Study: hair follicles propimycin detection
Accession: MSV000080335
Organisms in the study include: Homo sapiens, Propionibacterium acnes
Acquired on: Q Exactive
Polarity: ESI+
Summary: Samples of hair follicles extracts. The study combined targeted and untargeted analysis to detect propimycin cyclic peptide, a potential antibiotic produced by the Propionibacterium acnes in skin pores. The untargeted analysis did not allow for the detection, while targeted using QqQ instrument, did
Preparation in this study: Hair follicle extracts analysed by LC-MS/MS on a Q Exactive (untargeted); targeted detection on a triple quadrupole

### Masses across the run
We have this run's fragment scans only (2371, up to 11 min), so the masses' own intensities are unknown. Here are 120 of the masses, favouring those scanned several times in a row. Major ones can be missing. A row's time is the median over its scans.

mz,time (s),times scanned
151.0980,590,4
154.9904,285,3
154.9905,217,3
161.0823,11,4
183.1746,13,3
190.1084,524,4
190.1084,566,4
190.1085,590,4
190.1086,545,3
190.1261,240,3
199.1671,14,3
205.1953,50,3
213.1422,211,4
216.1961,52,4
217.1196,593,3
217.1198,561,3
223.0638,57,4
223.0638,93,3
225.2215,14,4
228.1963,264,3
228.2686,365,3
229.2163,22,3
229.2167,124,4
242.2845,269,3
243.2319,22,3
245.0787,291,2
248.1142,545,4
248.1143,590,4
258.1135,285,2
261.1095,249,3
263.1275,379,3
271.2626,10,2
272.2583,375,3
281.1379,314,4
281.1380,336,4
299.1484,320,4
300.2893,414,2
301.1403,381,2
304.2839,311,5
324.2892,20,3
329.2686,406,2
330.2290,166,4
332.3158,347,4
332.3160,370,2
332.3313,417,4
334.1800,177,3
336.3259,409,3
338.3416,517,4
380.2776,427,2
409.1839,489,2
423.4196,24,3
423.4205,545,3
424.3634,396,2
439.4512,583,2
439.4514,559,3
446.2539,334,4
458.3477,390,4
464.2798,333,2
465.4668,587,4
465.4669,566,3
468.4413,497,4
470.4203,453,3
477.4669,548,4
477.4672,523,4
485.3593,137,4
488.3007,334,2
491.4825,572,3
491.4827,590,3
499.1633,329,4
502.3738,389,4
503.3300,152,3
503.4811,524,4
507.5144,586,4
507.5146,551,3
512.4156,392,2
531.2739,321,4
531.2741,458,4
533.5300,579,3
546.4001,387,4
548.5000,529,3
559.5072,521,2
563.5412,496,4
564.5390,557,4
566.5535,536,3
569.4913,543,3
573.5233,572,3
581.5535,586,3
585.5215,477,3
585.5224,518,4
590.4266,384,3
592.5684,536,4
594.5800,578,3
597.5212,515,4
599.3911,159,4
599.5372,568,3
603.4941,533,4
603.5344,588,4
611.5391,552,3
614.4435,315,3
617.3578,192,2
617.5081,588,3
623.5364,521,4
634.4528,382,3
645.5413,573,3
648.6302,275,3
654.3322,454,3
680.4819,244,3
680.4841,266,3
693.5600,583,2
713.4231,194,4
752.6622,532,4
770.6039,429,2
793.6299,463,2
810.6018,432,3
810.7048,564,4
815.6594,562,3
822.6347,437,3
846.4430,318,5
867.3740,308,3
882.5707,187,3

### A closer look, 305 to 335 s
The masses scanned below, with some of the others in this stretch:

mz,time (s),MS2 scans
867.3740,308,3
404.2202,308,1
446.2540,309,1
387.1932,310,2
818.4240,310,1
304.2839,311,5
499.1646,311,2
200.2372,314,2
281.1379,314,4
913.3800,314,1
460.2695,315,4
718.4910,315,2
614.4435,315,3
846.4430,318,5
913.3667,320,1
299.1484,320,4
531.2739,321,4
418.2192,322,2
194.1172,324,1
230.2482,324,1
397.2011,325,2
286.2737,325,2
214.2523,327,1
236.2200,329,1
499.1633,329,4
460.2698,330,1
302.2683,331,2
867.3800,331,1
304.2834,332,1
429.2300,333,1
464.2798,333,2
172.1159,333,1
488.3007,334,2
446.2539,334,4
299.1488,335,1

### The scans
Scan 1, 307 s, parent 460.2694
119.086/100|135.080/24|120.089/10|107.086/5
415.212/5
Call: Small ions: 119.086 C9H11+, 107.086 C8H11+. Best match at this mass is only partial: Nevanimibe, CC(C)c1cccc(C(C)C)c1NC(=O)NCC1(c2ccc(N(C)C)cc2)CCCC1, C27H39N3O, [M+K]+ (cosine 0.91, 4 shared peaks).

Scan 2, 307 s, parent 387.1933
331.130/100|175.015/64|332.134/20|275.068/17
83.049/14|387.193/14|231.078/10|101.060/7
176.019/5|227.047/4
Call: Precursor loses C4H8 to 331.130. Ranked ion formulas (unconfirmed): C24H28NaO3+, score 0.12.

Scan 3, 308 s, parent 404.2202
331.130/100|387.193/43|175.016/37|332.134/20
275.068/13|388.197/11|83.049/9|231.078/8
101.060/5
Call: Likely metal adduct ion.

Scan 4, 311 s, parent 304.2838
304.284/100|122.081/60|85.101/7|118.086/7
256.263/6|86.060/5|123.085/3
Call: Tentatively N,N-bis(2-hydroxyethyl)tridecan-1-amine oxide, CCCCCCCCCCCCC[N+]([O-])(CCO)CCO or a related isomer (C17H37NO3, [M+H]+).
Annotated peaks:
- 304.284 C17H38NO3+ (precursor)
- 256.263 C16H34NO+ (loss of CH4O2)
- 122.081 C4H12NO3+
- 118.086 C5H12NO2+
- 86.060 C4H8NO+
- 85.101 C6H13+

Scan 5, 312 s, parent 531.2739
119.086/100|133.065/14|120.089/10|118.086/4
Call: Ranked ion formulas (unconfirmed): C29H40KN4O3+, score 0.72. If right, neutral C29H40N4O3, [M+K]+. If C29H40KN4O3+: fragments: 133.065 C9H9O+, 119.086 C9H11+, 118.086 C5H12NO2+.

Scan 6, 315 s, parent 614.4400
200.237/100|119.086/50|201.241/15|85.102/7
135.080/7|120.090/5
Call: Small ions: 119.086 C9H11+, 85.102 C6H13+.

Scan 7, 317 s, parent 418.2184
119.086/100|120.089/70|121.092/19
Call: Small ions: 119.086 C9H11+. Ranked ion formulas (unconfirmed): C18H32N3O8+, score 0.09.

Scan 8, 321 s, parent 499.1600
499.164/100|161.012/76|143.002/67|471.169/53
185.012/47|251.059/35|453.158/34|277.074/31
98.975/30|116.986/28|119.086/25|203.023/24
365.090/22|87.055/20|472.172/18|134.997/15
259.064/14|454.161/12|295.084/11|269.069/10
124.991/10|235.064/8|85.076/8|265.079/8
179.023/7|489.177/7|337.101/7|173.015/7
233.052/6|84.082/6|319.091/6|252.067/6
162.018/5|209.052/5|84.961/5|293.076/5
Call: Small ions: 119.086 C9H11+, 87.055 C3H7N2O+, 85.076 C4H9N2+, 84.082 C5H10N+.

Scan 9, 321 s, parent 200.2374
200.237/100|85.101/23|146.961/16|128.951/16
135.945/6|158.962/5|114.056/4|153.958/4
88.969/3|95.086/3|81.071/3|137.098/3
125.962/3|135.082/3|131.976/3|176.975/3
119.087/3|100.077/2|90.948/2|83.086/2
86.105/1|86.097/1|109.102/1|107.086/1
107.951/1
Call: Best ion formula, uncertain: C13H30N+.

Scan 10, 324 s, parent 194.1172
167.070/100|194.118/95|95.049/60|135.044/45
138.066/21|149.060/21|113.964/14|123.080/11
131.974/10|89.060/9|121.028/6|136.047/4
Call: Composition C11H16NO2+; not identified further.

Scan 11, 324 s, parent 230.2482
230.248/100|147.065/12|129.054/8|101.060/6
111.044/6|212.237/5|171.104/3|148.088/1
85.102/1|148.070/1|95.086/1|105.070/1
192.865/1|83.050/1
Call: Composition C14H32NO+; not identified further.

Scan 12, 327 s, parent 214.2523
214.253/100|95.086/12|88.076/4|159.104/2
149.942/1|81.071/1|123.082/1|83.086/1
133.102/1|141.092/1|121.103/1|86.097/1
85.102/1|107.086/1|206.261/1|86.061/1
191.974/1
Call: Composition C14H32N+; not identified further.

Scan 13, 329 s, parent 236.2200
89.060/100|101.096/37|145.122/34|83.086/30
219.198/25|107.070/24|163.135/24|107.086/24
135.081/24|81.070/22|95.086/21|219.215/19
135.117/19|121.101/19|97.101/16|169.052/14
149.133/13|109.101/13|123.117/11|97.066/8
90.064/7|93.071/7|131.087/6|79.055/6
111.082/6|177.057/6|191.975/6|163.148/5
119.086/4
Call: Small ions: 107.070 C4H11O3+.

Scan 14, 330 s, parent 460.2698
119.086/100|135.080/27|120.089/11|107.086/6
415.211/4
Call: Small ions: 119.086 C9H11+, 107.086 C8H11+. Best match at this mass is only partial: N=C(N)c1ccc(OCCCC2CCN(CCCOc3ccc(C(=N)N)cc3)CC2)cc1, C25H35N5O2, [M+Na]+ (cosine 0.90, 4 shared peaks).

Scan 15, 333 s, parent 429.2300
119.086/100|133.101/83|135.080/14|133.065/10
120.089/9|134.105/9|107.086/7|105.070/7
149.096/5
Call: Best ion formula, uncertain: C25H33O6+. A better scan would help confirm this.
Annotated peaks:
- 149.096 C10H13O+
- 135.080 C9H11O+
- 133.101 C10H13+
- 133.065 C9H9O+
- 119.086 C9H11+
- 107.086 C8H11+
- 105.070 C8H9+

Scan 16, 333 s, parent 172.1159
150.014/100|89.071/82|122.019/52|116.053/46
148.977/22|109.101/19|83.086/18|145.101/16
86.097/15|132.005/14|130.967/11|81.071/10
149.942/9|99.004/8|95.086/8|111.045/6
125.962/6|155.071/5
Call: Best ion formula, uncertain: C9H18NS+. Some main peaks are unassigned, so the spectrum may be mixed.

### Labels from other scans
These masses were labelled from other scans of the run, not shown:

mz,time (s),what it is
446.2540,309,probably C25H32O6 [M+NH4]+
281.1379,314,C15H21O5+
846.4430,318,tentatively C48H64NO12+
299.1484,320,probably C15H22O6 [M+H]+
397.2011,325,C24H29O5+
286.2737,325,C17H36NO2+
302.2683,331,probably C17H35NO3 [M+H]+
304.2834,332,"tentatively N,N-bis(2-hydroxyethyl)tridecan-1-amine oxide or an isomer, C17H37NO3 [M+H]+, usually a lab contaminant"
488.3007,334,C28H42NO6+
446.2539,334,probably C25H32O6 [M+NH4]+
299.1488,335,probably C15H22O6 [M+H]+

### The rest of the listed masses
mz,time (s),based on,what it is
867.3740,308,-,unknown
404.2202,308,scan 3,probably a metal adduct ion
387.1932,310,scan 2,unknown
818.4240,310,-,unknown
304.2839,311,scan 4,"tentatively N,N-bis(2-hydroxyethyl)tridecan-1-amine oxide or an isomer, C17H37NO3 [M+H]+, usually a lab contaminant"
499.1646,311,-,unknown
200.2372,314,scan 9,tentatively C13H30N+
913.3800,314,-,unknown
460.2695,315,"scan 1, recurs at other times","unknown (perhaps background, or a peak's tail)"
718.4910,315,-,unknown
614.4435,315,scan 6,unknown
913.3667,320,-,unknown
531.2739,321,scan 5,unknown
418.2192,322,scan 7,unknown
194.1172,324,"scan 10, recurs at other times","probably C11H16NO2+ (perhaps background, or a peak's tail)"
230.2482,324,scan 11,probably C14H32NO+
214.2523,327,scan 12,probably C14H32N+
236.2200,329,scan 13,unknown
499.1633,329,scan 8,unknown
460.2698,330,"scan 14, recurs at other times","unknown (perhaps background, or a peak's tail)"
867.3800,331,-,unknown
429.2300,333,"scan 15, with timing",probably [M+H]+ of the molecule that gives 446.2539 (C25H32O6)
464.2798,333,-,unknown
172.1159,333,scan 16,tentatively C9H18NS+ (the spectrum may be mixed)

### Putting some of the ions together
- At 334 s, 2 masses probably come from one molecule, C25H32O6: 446.2539 [M+NH4]+ and 429.2300 [M+H]+.